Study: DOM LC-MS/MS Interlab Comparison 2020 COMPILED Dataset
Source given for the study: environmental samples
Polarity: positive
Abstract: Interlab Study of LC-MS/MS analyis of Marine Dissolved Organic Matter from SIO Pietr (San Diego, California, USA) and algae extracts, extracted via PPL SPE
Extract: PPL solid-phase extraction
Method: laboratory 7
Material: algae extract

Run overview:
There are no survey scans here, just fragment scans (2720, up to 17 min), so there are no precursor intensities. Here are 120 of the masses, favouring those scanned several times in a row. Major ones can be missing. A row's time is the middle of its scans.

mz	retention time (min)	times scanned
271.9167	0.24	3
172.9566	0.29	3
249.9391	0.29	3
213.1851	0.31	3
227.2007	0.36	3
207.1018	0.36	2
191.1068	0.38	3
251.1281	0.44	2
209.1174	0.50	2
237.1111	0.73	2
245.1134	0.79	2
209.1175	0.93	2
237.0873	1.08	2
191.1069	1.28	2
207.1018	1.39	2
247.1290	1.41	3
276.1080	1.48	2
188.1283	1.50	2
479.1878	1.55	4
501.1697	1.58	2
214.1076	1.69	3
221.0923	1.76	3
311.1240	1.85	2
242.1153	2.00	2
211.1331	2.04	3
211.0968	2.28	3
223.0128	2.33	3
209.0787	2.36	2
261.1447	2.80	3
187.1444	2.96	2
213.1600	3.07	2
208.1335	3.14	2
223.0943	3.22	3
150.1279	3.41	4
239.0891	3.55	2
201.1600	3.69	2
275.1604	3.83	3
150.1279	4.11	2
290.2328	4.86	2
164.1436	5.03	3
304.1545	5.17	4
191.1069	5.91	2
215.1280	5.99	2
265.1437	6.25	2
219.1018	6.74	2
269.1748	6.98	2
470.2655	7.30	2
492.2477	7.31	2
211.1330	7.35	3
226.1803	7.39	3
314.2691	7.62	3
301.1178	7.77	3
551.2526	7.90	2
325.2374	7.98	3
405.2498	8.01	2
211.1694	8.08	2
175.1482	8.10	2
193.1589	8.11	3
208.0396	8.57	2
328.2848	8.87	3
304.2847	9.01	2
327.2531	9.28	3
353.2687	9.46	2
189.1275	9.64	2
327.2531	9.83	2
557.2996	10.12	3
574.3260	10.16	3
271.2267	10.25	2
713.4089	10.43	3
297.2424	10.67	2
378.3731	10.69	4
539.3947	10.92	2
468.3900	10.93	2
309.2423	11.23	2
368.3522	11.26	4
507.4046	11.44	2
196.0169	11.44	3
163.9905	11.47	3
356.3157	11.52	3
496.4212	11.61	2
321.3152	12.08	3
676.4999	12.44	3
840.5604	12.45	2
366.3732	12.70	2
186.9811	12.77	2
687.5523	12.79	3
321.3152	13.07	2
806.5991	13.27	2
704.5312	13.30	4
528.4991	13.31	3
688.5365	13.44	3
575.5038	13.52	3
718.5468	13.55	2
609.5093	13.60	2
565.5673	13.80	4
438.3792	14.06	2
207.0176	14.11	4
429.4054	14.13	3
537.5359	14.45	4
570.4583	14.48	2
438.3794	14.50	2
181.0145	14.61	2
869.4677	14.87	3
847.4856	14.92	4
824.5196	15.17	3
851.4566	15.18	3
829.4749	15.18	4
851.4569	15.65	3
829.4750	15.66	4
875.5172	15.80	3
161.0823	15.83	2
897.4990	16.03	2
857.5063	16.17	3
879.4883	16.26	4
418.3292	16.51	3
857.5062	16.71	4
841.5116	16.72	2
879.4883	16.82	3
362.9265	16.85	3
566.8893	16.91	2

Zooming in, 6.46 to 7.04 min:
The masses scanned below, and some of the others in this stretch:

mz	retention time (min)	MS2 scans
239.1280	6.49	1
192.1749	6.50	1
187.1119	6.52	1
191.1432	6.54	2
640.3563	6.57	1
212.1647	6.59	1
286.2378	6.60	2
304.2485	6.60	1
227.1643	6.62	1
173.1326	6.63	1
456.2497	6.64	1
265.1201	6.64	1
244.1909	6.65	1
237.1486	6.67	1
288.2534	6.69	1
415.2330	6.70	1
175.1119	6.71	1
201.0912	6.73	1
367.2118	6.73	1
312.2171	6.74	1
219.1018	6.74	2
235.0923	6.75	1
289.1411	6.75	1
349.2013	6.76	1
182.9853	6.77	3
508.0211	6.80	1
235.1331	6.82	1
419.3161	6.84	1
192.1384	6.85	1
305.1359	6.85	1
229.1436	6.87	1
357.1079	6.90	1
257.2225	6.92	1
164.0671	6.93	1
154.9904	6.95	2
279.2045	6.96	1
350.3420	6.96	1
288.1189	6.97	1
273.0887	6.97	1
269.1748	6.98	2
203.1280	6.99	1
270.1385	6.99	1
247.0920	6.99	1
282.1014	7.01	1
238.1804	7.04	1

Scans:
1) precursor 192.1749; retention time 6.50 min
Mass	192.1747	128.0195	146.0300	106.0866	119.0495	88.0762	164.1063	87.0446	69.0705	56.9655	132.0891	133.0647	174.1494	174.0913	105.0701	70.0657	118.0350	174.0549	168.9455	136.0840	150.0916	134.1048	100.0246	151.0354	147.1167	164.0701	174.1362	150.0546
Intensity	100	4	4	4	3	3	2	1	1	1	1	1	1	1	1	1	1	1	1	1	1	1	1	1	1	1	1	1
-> Losses from the precursor: C2H7N to 147.1167. Fragments with one fitting formula: 105.0701 C8H9+, 70.0657 C4H8N+, 69.0705 C5H9+.

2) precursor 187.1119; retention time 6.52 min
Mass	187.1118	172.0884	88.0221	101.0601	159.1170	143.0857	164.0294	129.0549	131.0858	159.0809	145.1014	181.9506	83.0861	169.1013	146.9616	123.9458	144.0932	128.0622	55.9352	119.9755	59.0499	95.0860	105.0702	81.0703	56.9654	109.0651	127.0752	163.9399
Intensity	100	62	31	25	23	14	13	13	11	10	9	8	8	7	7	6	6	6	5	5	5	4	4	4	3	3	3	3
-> Tentative composition C13H15O+. Estimated probability 0.78.
Peak formulas, by exact mass: 59.0499 C3H7O+; 81.0703 C6H9+; 83.0861 C6H11+; 95.0860 C7H11+ (loss of C6H4O); 105.0702 C8H9+ (loss of C5H6O); 109.0651 C7H9O+ (loss of C6H6); 128.0622 C10H8+•; 131.0858 C10H11+ (loss of C3H4O); 143.0857 C11H11+ (loss of C2H4O); 144.0932 C11H12+•; 145.1014 C11H13+ (loss of C2H2O); 159.0809 C11H11O+ (loss of C2H4); 159.1170 C12H15+ (loss of CO); 169.1013 C13H13+ (loss of H2O); 172.0884 C12H12O+•; 187.1118 precursor

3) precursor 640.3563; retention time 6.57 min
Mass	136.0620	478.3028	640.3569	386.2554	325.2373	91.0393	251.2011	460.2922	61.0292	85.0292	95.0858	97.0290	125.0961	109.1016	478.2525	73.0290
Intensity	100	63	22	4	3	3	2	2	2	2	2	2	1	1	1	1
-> Tentative composition C30H50N5O10+. Estimated probability 0.51.
Peak formulas, by exact mass: 136.0620 C5H6N5+; 640.3569 precursor

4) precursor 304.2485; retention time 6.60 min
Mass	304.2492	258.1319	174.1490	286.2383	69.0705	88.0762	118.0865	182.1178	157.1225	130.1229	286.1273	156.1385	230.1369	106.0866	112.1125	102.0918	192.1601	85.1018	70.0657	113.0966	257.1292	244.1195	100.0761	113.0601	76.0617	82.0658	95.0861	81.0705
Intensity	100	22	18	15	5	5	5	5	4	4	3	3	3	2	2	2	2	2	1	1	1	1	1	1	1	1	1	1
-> Composition C16H34NO4+; not identified further. Estimated probability 0.92.
Peak formulas, by exact mass: 69.0705 C5H9+; 70.0657 C4H8N+; 85.1018 C6H13+; 88.0762 C4H10NO+; 102.0918 C5H12NO+; 106.0866 C4H12NO2+; 112.1125 C7H14N+; 113.0966 C7H13O+; 118.0865 C5H12NO2+; 130.1229 C7H16NO+; 156.1385 C9H18NO+; 157.1225 C9H17O2+; 174.1490 C9H20NO2+; 192.1601 C9H22NO3+; 286.2383 C16H32NO3+ (loss of H2O); 304.2492 precursor

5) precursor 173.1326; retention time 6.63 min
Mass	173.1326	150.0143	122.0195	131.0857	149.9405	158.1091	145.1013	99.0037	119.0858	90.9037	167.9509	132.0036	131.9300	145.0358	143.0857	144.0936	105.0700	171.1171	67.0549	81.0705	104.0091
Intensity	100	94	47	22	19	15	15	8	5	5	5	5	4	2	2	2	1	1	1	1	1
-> Composition C13H17+; not identified further. Some main peaks are unassigned, so the spectrum may be mixed.

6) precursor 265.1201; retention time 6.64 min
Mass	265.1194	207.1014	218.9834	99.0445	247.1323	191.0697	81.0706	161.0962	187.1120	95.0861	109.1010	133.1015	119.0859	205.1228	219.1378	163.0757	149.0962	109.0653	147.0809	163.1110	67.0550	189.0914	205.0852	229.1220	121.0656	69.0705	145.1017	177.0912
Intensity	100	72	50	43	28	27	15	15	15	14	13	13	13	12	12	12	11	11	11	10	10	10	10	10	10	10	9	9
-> Tentative composition C13H22KO3+. This ion alone may not settle the call.

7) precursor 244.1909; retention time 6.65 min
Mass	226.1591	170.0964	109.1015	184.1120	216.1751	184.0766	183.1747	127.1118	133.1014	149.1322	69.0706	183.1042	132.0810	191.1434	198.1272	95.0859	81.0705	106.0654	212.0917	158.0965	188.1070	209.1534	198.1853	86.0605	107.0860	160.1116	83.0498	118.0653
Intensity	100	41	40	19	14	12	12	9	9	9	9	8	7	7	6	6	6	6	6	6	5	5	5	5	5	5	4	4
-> Tentative composition C13H26NO3+.

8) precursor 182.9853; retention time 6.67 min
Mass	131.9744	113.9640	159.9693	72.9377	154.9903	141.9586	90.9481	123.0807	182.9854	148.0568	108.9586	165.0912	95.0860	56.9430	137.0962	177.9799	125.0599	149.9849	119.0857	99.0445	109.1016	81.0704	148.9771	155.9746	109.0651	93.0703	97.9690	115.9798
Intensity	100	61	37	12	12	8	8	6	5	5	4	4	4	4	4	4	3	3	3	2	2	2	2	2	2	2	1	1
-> Likely inorganic or metal-containing ion. This scan alone may not settle the call. Estimated probability 0.78.

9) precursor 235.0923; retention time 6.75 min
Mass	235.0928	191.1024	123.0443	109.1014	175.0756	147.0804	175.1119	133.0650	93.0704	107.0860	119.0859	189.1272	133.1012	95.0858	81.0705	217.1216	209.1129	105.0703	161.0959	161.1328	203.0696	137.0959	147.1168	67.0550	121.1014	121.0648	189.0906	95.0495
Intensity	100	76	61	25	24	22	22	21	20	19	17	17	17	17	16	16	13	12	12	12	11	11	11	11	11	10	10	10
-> Losses from the precursor: CO2 to 191.1024. Fragments with one fitting formula: 133.1012 C10H13+, 121.0648 C8H9O+, 119.0859 C9H11+, 107.0860 C8H11+, 105.0703 C8H9+, 95.0858 C7H11+, 95.0495 C6H7O+, 93.0704 C7H9+, 81.0705 C6H9+.

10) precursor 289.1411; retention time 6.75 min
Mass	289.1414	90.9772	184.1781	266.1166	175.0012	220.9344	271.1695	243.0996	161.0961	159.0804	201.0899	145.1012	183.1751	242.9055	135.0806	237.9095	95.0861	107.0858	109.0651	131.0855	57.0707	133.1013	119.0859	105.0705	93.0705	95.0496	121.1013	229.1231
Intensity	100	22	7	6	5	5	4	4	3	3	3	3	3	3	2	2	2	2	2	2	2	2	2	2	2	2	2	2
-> Composition C15H22NaO4+; not identified further. This ion alone may not settle the call.

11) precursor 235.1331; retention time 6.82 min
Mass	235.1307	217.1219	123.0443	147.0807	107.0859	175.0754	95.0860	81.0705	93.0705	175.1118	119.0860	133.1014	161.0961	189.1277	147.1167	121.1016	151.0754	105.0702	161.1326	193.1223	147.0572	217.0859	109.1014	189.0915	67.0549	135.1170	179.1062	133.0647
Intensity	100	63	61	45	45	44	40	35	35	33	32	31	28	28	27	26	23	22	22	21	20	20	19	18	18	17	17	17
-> Losses from the precursor: C2H2O to 193.1223, CH2O2 to 189.1277, C2H4O2 to 175.1118, C2H2O3 to 161.1326. Fragments with one fitting formula: 161.1326 C12H17+, 161.0961 C11H13O+, 135.1170 C10H15+, 133.1014 C10H13+, 133.0647 C9H9O+, 123.0443 C7H7O2+, 121.1016 C9H13+, 119.0860 C9H11+, 109.1014 C8H13+, 107.0859 C8H11+, 105.0702 C8H9+, 95.0860 C7H11+, 93.0705 C7H9+, 81.0705 C6H9+, 67.0549 C5H7+.

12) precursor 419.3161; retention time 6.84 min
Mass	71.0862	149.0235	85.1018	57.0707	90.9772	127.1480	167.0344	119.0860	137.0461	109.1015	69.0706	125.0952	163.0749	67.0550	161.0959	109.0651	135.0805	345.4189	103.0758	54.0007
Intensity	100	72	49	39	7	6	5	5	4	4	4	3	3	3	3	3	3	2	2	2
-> Likely formula C26H42O4 ([M+H]+, ion C26H43O4+). Estimated probability 0.96. Class: Benzene and substituted derivatives.
Peak formulas, by exact mass: 57.0707 C4H9+; 71.0862 C5H11+; 85.1018 C6H13+; 109.1015 C8H13+; 119.0860 C9H11+; 127.1480 C9H19+; 149.0235 C8H5O3+; 167.0344 C8H7O4+

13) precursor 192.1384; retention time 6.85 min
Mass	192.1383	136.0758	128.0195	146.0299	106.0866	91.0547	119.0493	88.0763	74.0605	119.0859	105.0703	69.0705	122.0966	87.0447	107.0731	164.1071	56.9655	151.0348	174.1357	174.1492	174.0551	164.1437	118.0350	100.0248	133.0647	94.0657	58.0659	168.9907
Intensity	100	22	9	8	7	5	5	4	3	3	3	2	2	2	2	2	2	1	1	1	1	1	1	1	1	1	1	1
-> Likely formula C12H17NO ([M+H]+, ion C12H18NO+). Estimated probability 0.77.
Peak formulas, by exact mass: 58.0659 C3H8N+; 69.0705 C5H9+; 74.0605 C3H8NO+; 88.0763 C4H10NO+; 91.0547 C7H7+; 94.0657 C6H8N+ (loss of C6H10O); 105.0703 C8H9+ (loss of C4H9NO); 119.0493 C8H7O+ (loss of C4H11N); 119.0859 C9H11+ (loss of C3H7NO); 122.0966 C8H12N+ (loss of C4H6O); 133.0647 C9H9O+ (loss of C3H9N); 136.0758 C8H10NO+ (loss of C4H8); 164.1071 C10H14NO+ (loss of C2H4); 164.1437 C11H18N+ (loss of CO); 192.1383 precursor

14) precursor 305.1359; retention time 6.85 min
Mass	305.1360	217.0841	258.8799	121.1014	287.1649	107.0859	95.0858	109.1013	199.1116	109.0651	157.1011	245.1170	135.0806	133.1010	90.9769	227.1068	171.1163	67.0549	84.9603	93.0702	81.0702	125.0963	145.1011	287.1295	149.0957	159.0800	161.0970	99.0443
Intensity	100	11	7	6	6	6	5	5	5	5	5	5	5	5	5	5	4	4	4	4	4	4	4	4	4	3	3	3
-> Tentative composition C15H22NaO5+. Estimated probability 0.86.
Structure candidates for C15H22O5 [M+Na]+, most likely first: 0.21 artemisinin, CC1CCC2C(C)C(=O)OC3OC4(C)CCC1C32OO4; 0.79 not listed
Peak formulas, by exact mass: 67.0549 C5H7+; 81.0702 C6H9+; 93.0702 C7H9+; 95.0858 C7H11+; 99.0443 C5H7O2+; 107.0859 C8H11+; 109.0651 C7H9O+; 109.1013 C8H13+; 121.1014 C9H13+; 125.0963 C8H13O+; 133.1010 C10H13+; 135.0806 C9H11O+; 145.1011 C11H13+; 149.0957 C10H13O+; 157.1011 C12H13+; 159.0800 C11H11O+; 161.0970 C11H13O+; 199.1116 C14H15O+; 217.0841 C11H14NaO3+ (loss of C4H8O2); 227.1068 C15H15O2+; 245.1170 C15H17O3+; 305.1360 precursor

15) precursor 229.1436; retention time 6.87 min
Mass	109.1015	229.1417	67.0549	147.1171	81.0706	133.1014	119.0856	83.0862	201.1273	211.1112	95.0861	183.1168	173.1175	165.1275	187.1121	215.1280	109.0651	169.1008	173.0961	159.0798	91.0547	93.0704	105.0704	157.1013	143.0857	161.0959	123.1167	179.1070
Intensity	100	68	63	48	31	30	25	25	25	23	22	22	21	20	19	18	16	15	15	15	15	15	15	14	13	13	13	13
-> Losses from the precursor: CH2O2 + H2O to 165.1275, C6H10O4 to 83.0862. Tentative formulas, best first: C12H21O4+ 0.69. The first would be C12H20O4 as [M+H]+. Assuming C12H21O4+: peaks explained: 215.1280 C11H19O4+, 179.1070 C11H15O2+, 173.1175 C9H17O3+, 165.1275 C11H17O+, 161.0959 C11H13O+, 157.1013 C12H13+, 147.1171 C11H15+, 143.0857 C11H11+, 133.1014 C10H13+, 123.1167 C9H15+, 119.0856 C9H11+, 109.1015 C8H13+, 109.0651 C7H9O+, 105.0704 C8H9+, 95.0861 C7H11+, 93.0704 C7H9+, 91.0547 C7H7+, 83.0862 C6H11+, 81.0706 C6H9+, 67.0549 C5H7+. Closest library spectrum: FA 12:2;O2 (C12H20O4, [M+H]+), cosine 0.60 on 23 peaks; too weak to name it. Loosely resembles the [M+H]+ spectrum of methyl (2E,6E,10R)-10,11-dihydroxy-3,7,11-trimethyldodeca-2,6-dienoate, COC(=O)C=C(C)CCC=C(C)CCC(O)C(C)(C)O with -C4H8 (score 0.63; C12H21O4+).

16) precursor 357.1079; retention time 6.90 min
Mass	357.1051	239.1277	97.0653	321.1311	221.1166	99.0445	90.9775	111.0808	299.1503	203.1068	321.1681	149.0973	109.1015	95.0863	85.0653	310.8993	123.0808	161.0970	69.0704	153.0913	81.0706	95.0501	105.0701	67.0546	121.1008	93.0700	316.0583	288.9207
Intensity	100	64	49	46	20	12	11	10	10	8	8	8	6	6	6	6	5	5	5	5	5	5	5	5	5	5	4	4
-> Losses from the precursor: HCl to 321.1311. Fragments with one fitting formula: 123.0808 C8H11O+, 111.0808 C7H11O+, 109.1015 C8H13+, 105.0701 C8H9+, 99.0445 C5H7O2+, 97.0653 C6H9O+, 95.0863 C7H11+, 93.0700 C7H9+, 85.0653 C5H9O+, 81.0706 C6H9+, 69.0704 C5H9+, 67.0546 C5H7+.

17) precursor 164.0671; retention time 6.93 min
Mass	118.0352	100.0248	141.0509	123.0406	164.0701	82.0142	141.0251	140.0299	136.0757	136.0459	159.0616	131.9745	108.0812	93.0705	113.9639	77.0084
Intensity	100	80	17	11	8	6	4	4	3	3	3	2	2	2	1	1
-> Reads as magnesium adduct ion (MgC6H10N3O+). Estimated probability 0.65.

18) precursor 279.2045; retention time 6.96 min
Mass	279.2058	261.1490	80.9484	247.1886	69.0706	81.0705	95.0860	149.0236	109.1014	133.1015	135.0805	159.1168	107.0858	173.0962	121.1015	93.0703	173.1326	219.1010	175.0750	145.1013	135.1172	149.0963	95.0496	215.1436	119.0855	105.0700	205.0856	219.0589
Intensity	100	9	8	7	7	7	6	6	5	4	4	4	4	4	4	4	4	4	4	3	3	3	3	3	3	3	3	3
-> Likely formula C14H28N2O2 ([M+Na]+, ion C14H28N2NaO2+). Estimated probability 0.74. Class: Fatty Acyls. This ion alone may not settle the call.
Peak formulas, by exact mass: 69.0706 C5H9+; 81.0705 C6H9+; 93.0703 C7H9+; 95.0496 C6H7O+; 95.0860 C7H11+; 105.0700 C8H9+; 107.0858 C8H11+; 109.1014 C8H13+; 119.0855 C9H11+; 121.1015 C9H13+; 133.1015 C10H13+; 135.0805 C9H11O+; 135.1172 C10H15+; 145.1013 C11H13+; 149.0963 C10H13O+; 159.1168 C12H15+; 173.1326 C13H17+; 279.2058 precursor

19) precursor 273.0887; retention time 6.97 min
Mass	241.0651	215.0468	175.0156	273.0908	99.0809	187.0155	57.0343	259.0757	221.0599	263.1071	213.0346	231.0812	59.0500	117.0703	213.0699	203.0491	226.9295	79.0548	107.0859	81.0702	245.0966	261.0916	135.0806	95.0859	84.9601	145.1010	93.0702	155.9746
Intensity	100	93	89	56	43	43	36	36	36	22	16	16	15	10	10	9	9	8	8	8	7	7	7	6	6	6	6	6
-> Fragments with one fitting formula: 135.0806 C9H11O+, 117.0703 C9H9+, 107.0859 C8H11+, 99.0809 C6H11O+, 95.0859 C7H11+, 93.0702 C7H9+, 81.0702 C6H9+, 79.0548 C6H7+.

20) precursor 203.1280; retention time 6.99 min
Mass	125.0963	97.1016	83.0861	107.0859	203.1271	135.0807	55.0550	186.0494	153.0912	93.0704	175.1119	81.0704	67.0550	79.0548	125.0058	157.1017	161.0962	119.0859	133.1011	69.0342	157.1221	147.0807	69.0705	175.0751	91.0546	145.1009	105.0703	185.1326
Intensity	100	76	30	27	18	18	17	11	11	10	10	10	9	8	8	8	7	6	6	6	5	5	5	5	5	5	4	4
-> [M+H]+ of C10H18O4; best candidate, uncertain: COC(=O)CCCCCCCC(=O)O. Estimated probability 0.64.
Structure candidates for C10H18O4 [M+H]+, most likely first: 0.64 COC(=O)CCCCCCCC(=O)O; 0.09 Sebacic acid, O=C(O)CCCCCCCCC(=O)O; 0.27 not listed
Peak formulas, by exact mass: 55.0550 C4H7+; 67.0550 C5H7+; 69.0342 C4H5O+; 69.0705 C5H9+; 79.0548 C6H7+; 81.0704 C6H9+; 83.0861 C6H11+; 91.0546 C7H7+; 93.0704 C7H9+; 97.1016 C7H13+; 105.0703 C8H9+; 107.0859 C8H11+; 119.0859 C9H11+; 125.0963 C8H13O+ (loss of C2H6O3); 135.0807 C9H11O+; 153.0912 C9H13O2+; 157.1221 C9H17O2+ (loss of CH2O2); 203.1271 precursor

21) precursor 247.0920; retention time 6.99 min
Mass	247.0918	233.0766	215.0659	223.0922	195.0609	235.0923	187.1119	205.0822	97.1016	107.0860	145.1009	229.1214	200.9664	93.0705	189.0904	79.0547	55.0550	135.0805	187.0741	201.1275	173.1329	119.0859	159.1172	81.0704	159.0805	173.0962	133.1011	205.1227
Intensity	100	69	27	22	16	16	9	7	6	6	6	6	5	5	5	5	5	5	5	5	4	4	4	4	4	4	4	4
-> Appears at about the same time as scan 20, and the two masses fit one molecule, C10H18O4, as [M+H]+ there and [M+2Na-H]+ here. From this scan alone: Losses from the precursor: CH4O to 215.0659, C2H2O to 205.0822. Fragments with one fitting formula: 173.0962 C12H13O+, 159.1172 C12H15+, 159.0805 C11H11O+, 135.0805 C9H11O+, 133.1011 C10H13+, 119.0859 C9H11+, 107.0860 C8H11+, 93.0705 C7H9+, 81.0704 C6H9+, 79.0547 C6H7+.

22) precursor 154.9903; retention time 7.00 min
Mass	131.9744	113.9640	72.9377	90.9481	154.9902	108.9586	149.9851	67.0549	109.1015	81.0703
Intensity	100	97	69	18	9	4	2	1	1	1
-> Likely inorganic or metal-containing ion. Estimated probability 0.80.

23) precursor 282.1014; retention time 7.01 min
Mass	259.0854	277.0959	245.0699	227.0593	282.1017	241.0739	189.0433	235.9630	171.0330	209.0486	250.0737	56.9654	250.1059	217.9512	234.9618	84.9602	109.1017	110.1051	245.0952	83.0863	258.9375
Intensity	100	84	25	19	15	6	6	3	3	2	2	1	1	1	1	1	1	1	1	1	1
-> Likely metal adduct ion. Estimated probability 0.72.

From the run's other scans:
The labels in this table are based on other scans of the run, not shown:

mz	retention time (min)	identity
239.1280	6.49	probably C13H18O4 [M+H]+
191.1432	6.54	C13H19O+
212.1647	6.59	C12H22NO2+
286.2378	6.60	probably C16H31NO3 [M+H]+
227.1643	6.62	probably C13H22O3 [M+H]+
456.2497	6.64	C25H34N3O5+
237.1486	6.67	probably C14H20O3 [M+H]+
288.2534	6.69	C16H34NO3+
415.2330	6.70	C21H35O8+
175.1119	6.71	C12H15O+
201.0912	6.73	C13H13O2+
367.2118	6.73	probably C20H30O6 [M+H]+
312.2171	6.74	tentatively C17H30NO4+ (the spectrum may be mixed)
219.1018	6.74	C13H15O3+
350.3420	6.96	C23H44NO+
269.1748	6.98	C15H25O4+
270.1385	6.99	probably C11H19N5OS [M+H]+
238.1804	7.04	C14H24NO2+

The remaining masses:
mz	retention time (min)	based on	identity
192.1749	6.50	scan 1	not assigned
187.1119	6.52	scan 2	tentatively C13H15O+
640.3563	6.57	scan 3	tentatively C30H50N5O10+
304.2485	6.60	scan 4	C16H34NO4+
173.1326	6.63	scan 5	probably C13H17+ (the spectrum may be mixed)
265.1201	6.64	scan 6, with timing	probably [M+K]+ of the molecule that gives 227.1643 (C13H22O3)
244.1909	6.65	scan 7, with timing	probably [M+NH4]+ of the molecule that gives 227.1643 (C13H22O3)
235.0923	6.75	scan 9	not assigned
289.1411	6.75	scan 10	probably C15H22NaO4+
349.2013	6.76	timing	probably [M+H-H2O]+ of the molecule that gives 367.2118 (C20H30O6)
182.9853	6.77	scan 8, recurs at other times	probably an inorganic or metal-containing ion (perhaps background, or a peak's tail)
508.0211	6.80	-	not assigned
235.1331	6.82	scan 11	not assigned
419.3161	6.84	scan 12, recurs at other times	probably C26H42O4 [M+H]+ (perhaps background, or a peak's tail)
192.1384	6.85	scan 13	probably C12H17NO [M+H]+
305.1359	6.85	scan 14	tentatively C15H22NaO5+
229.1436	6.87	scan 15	not assigned
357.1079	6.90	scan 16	not assigned
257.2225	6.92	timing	probably [M+H]+ of the molecule that gives 279.2045 (C14H28N2O2)
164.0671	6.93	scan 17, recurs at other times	probably a magnesium adduct ion (perhaps background, or a peak's tail)
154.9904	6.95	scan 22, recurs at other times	probably an inorganic or metal-containing ion (perhaps background, or a peak's tail)
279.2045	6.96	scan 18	probably C14H28N2O2 [M+Na]+
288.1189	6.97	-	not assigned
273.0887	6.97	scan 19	not assigned
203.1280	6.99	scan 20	tentatively COC(=O)CCCCCCCC(=O)O, C10H18O4 [M+H]+
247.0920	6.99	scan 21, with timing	probably [M+2Na-H]+ of the molecule that gives 203.1280 (tentatively COC(=O)CCCCCCCC(=O)O)
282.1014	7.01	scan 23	probably a metal adduct ion

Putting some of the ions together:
- At 6.62 min, 3 masses probably come from one molecule, C13H22O3: 227.1643 [M+H]+, 244.1909 [M+NH4]+ and 265.1201 [M+K]+.
- At 6.73 min, 2 masses probably come from one molecule, C20H30O6: 367.2118 [M+H]+ and 349.2013 [M+H-H2O]+.
- At 6.96 min, 2 masses probably come from one molecule, C14H28N2O2: 279.2045 [M+Na]+ and 257.2225 [M+H]+.
- At 6.99 min, 2 masses probably come from one molecule, tentatively COC(=O)CCCCCCCC(=O)O (C10H18O4): 203.1280 [M+H]+ and 247.0920 [M+2Na-H]+.